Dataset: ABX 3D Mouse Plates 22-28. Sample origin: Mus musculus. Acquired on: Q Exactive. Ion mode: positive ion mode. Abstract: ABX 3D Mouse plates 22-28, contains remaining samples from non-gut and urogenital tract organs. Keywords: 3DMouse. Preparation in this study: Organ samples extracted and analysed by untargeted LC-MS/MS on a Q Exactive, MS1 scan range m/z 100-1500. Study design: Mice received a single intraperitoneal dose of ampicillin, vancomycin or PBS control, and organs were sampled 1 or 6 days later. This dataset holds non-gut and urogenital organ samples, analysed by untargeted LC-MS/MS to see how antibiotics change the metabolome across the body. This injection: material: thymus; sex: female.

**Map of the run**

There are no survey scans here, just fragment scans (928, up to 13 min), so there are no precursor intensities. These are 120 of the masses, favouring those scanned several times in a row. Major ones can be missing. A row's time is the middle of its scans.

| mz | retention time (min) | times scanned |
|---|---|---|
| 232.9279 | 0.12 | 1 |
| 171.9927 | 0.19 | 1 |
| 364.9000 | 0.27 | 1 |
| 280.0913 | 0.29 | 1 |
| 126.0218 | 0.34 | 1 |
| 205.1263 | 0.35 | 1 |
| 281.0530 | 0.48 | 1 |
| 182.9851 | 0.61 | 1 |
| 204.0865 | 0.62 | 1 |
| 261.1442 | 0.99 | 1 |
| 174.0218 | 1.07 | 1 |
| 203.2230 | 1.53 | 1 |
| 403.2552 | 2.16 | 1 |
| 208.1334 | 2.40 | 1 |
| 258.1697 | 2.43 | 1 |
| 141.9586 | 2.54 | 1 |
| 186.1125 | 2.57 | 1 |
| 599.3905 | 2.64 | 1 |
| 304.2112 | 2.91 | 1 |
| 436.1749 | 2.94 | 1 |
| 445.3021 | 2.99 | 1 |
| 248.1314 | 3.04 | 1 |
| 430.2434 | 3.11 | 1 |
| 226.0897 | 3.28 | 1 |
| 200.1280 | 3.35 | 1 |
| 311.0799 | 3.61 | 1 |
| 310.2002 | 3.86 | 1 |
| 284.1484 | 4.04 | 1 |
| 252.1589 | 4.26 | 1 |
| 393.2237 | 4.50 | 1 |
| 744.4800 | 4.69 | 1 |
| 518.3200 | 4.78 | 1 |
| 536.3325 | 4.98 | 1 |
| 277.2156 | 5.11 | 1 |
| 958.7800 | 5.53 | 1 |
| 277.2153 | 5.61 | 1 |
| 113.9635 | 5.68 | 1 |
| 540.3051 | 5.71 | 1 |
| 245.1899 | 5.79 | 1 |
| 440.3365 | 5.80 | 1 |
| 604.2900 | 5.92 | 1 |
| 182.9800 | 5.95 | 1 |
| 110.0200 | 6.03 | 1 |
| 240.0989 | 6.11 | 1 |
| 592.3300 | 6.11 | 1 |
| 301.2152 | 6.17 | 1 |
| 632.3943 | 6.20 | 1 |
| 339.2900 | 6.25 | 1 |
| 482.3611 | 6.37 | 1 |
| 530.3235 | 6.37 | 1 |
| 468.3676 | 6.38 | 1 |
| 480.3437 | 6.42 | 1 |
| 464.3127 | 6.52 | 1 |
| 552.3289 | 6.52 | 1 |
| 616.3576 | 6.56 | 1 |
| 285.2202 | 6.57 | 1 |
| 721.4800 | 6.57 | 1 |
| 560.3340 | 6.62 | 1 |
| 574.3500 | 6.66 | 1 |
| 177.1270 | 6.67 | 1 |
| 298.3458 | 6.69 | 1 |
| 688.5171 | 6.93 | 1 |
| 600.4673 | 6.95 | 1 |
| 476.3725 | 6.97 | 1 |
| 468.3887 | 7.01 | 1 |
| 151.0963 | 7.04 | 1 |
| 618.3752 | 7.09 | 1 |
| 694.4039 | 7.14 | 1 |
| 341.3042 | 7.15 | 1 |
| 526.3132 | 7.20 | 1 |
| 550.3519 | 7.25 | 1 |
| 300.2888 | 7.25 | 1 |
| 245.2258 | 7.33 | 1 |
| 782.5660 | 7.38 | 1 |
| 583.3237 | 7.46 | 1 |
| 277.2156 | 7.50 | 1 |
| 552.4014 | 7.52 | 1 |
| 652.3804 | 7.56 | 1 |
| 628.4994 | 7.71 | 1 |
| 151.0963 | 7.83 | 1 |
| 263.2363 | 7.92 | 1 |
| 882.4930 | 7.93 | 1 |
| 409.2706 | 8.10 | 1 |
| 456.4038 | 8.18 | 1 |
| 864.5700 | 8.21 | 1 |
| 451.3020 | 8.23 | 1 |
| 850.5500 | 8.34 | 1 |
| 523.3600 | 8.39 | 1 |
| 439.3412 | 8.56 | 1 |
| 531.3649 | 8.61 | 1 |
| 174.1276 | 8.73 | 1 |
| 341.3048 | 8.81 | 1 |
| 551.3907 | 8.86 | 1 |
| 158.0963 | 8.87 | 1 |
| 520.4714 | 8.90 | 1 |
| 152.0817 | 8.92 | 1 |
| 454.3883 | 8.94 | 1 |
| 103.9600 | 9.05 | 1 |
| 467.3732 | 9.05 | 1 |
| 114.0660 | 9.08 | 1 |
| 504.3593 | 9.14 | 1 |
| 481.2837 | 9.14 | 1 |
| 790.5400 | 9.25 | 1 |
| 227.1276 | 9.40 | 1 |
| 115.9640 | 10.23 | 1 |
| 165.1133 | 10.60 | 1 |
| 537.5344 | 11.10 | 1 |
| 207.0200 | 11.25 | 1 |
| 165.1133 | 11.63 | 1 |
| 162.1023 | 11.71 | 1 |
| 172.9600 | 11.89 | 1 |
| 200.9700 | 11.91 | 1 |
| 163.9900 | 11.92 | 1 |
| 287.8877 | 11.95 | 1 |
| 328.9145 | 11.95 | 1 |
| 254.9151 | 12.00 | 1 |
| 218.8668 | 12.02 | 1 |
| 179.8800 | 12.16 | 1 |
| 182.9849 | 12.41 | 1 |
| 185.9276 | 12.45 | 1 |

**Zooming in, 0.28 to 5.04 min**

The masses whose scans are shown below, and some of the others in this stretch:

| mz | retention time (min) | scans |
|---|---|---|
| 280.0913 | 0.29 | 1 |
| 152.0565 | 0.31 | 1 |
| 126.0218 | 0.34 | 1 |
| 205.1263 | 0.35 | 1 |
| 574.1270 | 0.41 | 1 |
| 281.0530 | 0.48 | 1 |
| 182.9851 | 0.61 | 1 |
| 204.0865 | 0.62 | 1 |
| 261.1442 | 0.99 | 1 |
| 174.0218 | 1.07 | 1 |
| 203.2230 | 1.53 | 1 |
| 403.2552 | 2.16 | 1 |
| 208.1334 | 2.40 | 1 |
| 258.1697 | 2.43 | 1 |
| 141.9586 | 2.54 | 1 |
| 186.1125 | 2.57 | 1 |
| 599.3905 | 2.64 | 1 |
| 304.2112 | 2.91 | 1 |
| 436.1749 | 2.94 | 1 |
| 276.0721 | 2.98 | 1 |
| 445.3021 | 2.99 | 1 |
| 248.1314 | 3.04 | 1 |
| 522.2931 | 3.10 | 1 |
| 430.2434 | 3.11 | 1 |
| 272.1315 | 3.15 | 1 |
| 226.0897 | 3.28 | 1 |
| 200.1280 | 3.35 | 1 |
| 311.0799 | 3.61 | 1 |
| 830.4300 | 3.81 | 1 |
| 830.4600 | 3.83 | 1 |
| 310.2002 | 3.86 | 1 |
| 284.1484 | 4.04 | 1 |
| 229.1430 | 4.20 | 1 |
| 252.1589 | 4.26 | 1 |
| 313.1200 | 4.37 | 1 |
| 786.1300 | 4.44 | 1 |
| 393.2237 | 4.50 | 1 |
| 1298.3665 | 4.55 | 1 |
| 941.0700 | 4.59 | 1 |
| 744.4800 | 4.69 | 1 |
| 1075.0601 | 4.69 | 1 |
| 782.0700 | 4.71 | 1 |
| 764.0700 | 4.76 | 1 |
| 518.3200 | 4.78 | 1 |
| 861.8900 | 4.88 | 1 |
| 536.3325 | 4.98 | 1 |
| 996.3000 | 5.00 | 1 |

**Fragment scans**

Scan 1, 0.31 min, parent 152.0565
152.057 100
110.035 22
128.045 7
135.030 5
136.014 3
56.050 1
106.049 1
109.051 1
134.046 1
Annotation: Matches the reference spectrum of guanine. Formula C5H5N5O, ion [M+H]+, structure c1nc2[nH]c(N)nc(=O)c2[nH]1. Stereochemistry is not determined.
Fragment ions:
  109.051 C4H5N4+
  110.035 C4H4N3O+
  134.046 C5H4N5+
  135.030 C5H3N4O+
  152.057 C5H6N5O+ precursor

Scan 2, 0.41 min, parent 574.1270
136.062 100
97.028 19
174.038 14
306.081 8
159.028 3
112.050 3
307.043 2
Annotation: Likely formula C19H24N7O12P ([M+H]+, ion C19H25N7O12P+). Estimated probability 0.97.
Fragment ions:
  97.028 C5H5O2+
  136.062 C5H6N5+
  174.038 C4H6N4O4+•
Structure candidates for C19H24N7O12P [M+H]+, most likely first:
  0.25 Nc1ncnc2c1ncn2C1OC(CO)C(OP(=O)(O)OCC2OC(n3ccc(=O)[nH]c3=O)C(O)C2O)C1O
  0.17 Uridylyladenosine, Nc1ncnc2c1ncn2C1OC(COP(=O)(O)OC2C(CO)OC(n3ccc(=O)[nH]c3=O)C2O)C(O)C1O
  0.58 not listed

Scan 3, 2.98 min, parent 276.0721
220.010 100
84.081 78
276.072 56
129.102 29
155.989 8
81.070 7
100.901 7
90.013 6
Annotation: Mass differences fit C4H8 to 220.010. Small ions: 84.081 C5H10N+. Possible markers: 84.081 (lysine or pipecolate immonium). No confident formula. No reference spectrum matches.

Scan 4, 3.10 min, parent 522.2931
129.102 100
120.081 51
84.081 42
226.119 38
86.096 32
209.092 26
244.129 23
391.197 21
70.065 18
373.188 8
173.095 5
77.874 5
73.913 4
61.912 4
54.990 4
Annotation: Likely formula C25H39N5O7 ([M+H]+, ion C25H40N5O7+). Estimated probability 0.98.
Fragment ions:
  70.065 C4H8N+
  84.081 C5H10N+
  86.096 C5H12N+
  120.081 C8H10N+
  129.102 C6H13N2O+
  173.095 C12H13O+
  209.092 C10H13N2O3+
  226.119 C10H16N3O3+
  244.129 C10H18N3O4+
  391.197 C19H27N4O5+
Structure candidates for C25H39N5O7 [M+H]+, most likely first:
  0.05 CC(C)CC(NC(=O)C(Cc1ccccc1)NC(=O)C(CCCCN)NC(=O)C(N)CC(=O)O)C(=O)O (in silico)
  0.05 CCC(C)C(NC(=O)C(Cc1ccccc1)NC(=O)C(CCCCN)NC(=O)C(N)CC(=O)O)C(=O)O (in silico)
  0.90 not listed

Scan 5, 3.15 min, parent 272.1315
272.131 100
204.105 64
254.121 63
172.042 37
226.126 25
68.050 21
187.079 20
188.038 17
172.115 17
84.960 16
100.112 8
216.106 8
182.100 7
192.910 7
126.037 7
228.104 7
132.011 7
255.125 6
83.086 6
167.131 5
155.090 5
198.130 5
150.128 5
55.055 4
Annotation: Ion formula C13H22NO3S+; adduct and structure open. Estimated probability 0.91.
Fragment ions:
  55.055 C4H7+
  68.050 C4H6N+
  83.086 C6H11+
  100.112 C6H14N+
  126.037 C6H8NS+
  132.011 C4H6NO2S+
  150.128 C10H16N+
  172.042 C7H10NO2S+
  172.115 C9H18NS+
  182.100 C10H16NS+
  187.079 C9H15O2S+
  188.038 C7H10NO3S+
  204.105 C9H18NO2S+
  216.106 C10H18NO2S+
  226.126 C12H20NOS+
  228.104 C11H18NO2S+
  254.121 C13H20NO2S+
  272.131 C13H22NO3S+ precursor

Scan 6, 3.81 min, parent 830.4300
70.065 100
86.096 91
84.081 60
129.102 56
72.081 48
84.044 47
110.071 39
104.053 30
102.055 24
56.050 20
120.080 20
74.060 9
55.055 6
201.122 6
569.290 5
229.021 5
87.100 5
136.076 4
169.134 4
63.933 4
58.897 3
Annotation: Small ions: 129.102 C6H13N2O+, 120.080 C8H10N+, 110.071 C5H8N3+, 102.055 C4H8NO2+, 86.096 C5H12N+, 84.081 C5H10N+, 84.044 C4H6NO+, 74.060 C3H8NO+, 72.081 C4H10N+, 70.065 C4H8N+, 56.050 C3H6N+, 55.055 C4H7+. Possible markers: 120.080 (phenylalanine immonium), 110.071 (histidine immonium), 86.096 (leucine or isoleucine immonium). No confident formula. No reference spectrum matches.

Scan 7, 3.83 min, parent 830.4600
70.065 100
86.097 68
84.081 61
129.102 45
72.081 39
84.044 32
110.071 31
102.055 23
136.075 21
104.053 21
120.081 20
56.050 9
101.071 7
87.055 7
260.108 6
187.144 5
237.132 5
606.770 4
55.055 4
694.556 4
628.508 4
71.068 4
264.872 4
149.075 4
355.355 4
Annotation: Small ions: 136.075 C8H10NO+, 129.102 C6H13N2O+, 120.081 C8H10N+, 110.071 C5H8N3+, 102.055 C4H8NO2+, 101.071 C4H9N2O+, 87.055 C3H7N2O+, 86.097 C5H12N+, 84.081 C5H10N+, 84.044 C4H6NO+, 72.081 C4H10N+, 70.065 C4H8N+, 56.050 C3H6N+. Possible markers: 136.075 (tyrosine immonium), 120.081 (phenylalanine immonium), 110.071 (histidine immonium). No confident formula. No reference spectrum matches.

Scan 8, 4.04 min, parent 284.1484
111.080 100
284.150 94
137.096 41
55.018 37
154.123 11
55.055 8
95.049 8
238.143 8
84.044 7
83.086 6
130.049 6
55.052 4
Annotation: Tentative composition C14H22NO5+. Estimated probability 0.74.
Fragment ions:
  55.018 C3H3O+
  55.055 C4H7+
  83.086 C6H11+
  84.044 C4H6NO+
  95.049 C6H7O+
  111.080 C7H11O+
  130.049 C5H8NO3+
  137.096 C9H13O+
  154.123 C9H16NO+
  238.143 C13H20NO3+
  284.150 C14H22NO5+ precursor

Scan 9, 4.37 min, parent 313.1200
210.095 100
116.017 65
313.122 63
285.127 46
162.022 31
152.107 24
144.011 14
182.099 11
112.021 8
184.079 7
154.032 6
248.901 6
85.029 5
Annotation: Small ions: 85.029 C4H5O2+. Ranked ion formulas (unconfirmed): C14H21N2O4S+, score 0.10. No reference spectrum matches.

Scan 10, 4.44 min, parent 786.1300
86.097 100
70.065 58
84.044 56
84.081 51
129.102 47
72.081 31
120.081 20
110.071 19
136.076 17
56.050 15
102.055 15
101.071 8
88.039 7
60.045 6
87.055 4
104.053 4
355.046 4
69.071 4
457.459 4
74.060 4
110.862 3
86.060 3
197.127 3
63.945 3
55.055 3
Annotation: Small ions: 136.076 C8H10NO+, 129.102 C6H13N2O+, 120.081 C8H10N+, 110.071 C5H8N3+, 102.055 C4H8NO2+, 101.071 C4H9N2O+, 88.039 C3H6NO2+, 86.097 C5H12N+, 84.081 C5H10N+, 84.044 C4H6NO+, 72.081 C4H10N+, 70.065 C4H8N+, 60.045 C2H6NO+, 56.050 C3H6N+. Possible markers: 136.076 (tyrosine immonium), 120.081 (phenylalanine immonium), 110.071 (histidine immonium). No confident formula. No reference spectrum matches.

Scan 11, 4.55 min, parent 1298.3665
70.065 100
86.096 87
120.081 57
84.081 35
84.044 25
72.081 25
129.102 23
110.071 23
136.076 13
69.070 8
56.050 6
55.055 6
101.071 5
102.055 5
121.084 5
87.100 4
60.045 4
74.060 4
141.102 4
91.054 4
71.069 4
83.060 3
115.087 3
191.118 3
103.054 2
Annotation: Small ions: 136.076 C8H10NO+, 129.102 C6H13N2O+, 120.081 C8H10N+, 110.071 C5H8N3+, 101.071 C4H9N2O+, 86.096 C5H12N+, 84.081 C5H10N+, 84.044 C4H6NO+, 72.081 C4H10N+, 70.065 C4H8N+, 69.070 C5H9+, 56.050 C3H6N+, 55.055 C4H7+. Possible markers: 120.081 (phenylalanine immonium), 110.071 (histidine immonium), 86.096 (leucine or isoleucine immonium). No confident formula. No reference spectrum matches.

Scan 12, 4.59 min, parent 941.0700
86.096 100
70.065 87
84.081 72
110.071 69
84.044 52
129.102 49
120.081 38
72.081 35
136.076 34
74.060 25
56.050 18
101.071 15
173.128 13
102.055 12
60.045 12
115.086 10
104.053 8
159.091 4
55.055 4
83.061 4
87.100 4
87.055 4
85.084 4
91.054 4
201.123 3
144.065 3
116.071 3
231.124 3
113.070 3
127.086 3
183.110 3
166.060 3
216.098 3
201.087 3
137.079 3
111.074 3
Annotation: Small ions: 173.128 C8H17N2O2+, 136.076 C8H10NO+, 129.102 C6H13N2O+, 120.081 C8H10N+, 115.086 C5H11N2O+, 110.071 C5H8N3+, 102.055 C4H8NO2+, 101.071 C4H9N2O+, 86.096 C5H12N+, 84.081 C5H10N+, 84.044 C4H6NO+, 74.060 C3H8NO+, 72.081 C4H10N+, 70.065 C4H8N+, 60.045 C2H6NO+, 56.050 C3H6N+. Possible markers: 136.076 (tyrosine immonium), 120.081 (phenylalanine immonium), 110.071 (histidine immonium). No confident formula. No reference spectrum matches.

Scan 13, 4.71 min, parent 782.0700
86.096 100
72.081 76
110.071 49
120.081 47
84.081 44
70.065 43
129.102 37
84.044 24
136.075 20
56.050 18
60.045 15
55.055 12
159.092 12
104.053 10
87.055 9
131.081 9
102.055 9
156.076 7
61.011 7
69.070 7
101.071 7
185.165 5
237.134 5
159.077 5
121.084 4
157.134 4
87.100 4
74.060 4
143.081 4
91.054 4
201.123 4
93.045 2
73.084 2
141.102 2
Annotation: Small ions: 159.092 C10H11N2+, 156.076 C6H10N3O2+, 136.075 C8H10NO+, 131.081 C5H11N2O2+, 129.102 C6H13N2O+, 120.081 C8H10N+, 110.071 C5H8N3+, 102.055 C4H8NO2+, 101.071 C4H9N2O+, 87.055 C3H7N2O+, 86.096 C5H12N+, 84.081 C5H10N+, 84.044 C4H6NO+, 72.081 C4H10N+, 70.065 C4H8N+, 69.070 C5H9+, 60.045 C2H6NO+, 56.050 C3H6N+, 55.055 C4H7+. Possible markers: 136.075 (tyrosine immonium), 120.081 (phenylalanine immonium), 110.071 (histidine immonium). No confident formula. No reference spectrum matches.

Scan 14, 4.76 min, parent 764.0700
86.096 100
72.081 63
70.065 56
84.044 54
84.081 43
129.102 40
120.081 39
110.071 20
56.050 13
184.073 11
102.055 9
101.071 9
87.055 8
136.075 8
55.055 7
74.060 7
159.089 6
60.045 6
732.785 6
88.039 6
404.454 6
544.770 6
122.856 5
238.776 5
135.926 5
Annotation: Small ions: 136.075 C8H10NO+, 129.102 C6H13N2O+, 120.081 C8H10N+, 110.071 C5H8N3+, 102.055 C4H8NO2+, 101.071 C4H9N2O+, 88.039 C3H6NO2+, 87.055 C3H7N2O+, 86.096 C5H12N+, 84.081 C5H10N+, 84.044 C4H6NO+, 74.060 C3H8NO+, 72.081 C4H10N+, 70.065 C4H8N+, 60.045 C2H6NO+, 56.050 C3H6N+, 55.055 C4H7+. Possible markers: 120.081 (phenylalanine immonium), 110.071 (histidine immonium), 84.081 (lysine or pipecolate immonium). No confident formula. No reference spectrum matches.

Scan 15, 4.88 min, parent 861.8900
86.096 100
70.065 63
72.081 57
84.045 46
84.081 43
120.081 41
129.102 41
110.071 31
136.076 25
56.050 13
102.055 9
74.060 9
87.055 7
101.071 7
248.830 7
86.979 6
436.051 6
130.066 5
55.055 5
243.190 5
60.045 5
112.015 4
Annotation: Small ions: 136.076 C8H10NO+, 129.102 C6H13N2O+, 120.081 C8H10N+, 110.071 C5H8N3+, 102.055 C4H8NO2+, 101.071 C4H9N2O+, 87.055 C3H7N2O+, 86.096 C5H12N+, 84.081 C5H10N+, 84.045 C4H6NO+, 74.060 C3H8NO+, 72.081 C4H10N+, 70.065 C4H8N+, 60.045 C2H6NO+, 56.050 C3H6N+, 55.055 C4H7+. Possible markers: 136.076 (tyrosine immonium), 120.081 (phenylalanine immonium), 110.071 (histidine immonium). No confident formula. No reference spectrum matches.

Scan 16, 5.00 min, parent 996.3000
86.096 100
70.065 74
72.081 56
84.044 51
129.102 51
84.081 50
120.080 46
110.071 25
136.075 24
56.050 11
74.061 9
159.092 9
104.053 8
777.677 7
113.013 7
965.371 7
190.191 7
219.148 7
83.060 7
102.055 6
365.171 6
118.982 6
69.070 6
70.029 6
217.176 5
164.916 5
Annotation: Small ions: 159.092 C10H11N2+, 136.075 C8H10NO+, 120.080 C8H10N+, 110.071 C5H8N3+, 102.055 C4H8NO2+, 86.096 C5H12N+, 84.081 C5H10N+, 84.044 C4H6NO+, 83.060 C4H7N2+, 74.061 C3H8NO+, 72.081 C4H10N+, 70.065 C4H8N+, 70.029 C3H4NO+, 69.070 C5H9+, 56.050 C3H6N+. Possible markers: 136.075 (tyrosine immonium), 120.080 (phenylalanine immonium), 110.071 (histidine immonium). No confident formula. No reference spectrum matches.

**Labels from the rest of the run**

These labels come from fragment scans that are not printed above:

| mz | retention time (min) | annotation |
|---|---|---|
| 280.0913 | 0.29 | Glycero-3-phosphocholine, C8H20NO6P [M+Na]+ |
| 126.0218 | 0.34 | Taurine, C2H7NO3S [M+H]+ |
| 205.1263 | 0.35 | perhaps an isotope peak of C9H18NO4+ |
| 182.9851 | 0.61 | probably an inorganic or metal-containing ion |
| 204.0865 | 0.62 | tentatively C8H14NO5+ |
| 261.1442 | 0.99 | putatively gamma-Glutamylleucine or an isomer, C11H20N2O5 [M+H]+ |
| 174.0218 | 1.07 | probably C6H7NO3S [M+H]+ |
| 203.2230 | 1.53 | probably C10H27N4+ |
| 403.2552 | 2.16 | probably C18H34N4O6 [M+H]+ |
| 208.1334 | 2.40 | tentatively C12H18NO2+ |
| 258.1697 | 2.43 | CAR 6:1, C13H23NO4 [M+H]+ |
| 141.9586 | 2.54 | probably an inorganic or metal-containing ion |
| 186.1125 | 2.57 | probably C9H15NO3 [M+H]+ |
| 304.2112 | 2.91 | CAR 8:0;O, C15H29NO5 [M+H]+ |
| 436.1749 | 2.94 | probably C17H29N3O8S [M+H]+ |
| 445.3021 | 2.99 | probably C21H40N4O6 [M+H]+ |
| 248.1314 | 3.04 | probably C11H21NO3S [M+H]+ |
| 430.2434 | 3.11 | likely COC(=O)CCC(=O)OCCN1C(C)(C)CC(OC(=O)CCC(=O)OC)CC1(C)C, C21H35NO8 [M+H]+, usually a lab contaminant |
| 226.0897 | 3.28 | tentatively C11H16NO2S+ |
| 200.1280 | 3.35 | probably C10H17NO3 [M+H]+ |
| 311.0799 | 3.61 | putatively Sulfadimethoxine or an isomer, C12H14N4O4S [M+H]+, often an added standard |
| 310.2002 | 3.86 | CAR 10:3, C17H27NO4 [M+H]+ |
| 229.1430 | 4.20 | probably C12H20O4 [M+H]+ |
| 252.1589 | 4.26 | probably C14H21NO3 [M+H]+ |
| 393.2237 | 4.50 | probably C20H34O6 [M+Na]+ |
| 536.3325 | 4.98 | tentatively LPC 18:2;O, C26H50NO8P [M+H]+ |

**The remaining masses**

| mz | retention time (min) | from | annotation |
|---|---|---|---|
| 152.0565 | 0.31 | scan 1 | putatively guanine, C5H5N5O [M+H]+ |
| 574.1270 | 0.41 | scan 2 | probably C19H24N7O12P [M+H]+ |
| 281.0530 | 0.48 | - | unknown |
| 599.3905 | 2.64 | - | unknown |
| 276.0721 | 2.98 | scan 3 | unknown |
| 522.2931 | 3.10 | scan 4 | probably C25H39N5O7 [M+H]+ |
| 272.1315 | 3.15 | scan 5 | C13H22NO3S+ |
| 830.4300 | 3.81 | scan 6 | unknown |
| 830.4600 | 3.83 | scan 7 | unknown |
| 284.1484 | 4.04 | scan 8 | tentatively C14H22NO5+ |
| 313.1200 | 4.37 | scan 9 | unknown |
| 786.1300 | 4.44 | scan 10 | unknown |
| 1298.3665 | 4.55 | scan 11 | unknown |
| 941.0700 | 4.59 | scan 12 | unknown |
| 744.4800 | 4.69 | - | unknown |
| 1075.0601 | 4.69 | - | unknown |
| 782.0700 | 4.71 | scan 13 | unknown |
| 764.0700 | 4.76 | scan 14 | unknown |
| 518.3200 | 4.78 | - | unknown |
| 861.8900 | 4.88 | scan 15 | unknown |
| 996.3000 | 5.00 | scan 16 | unknown |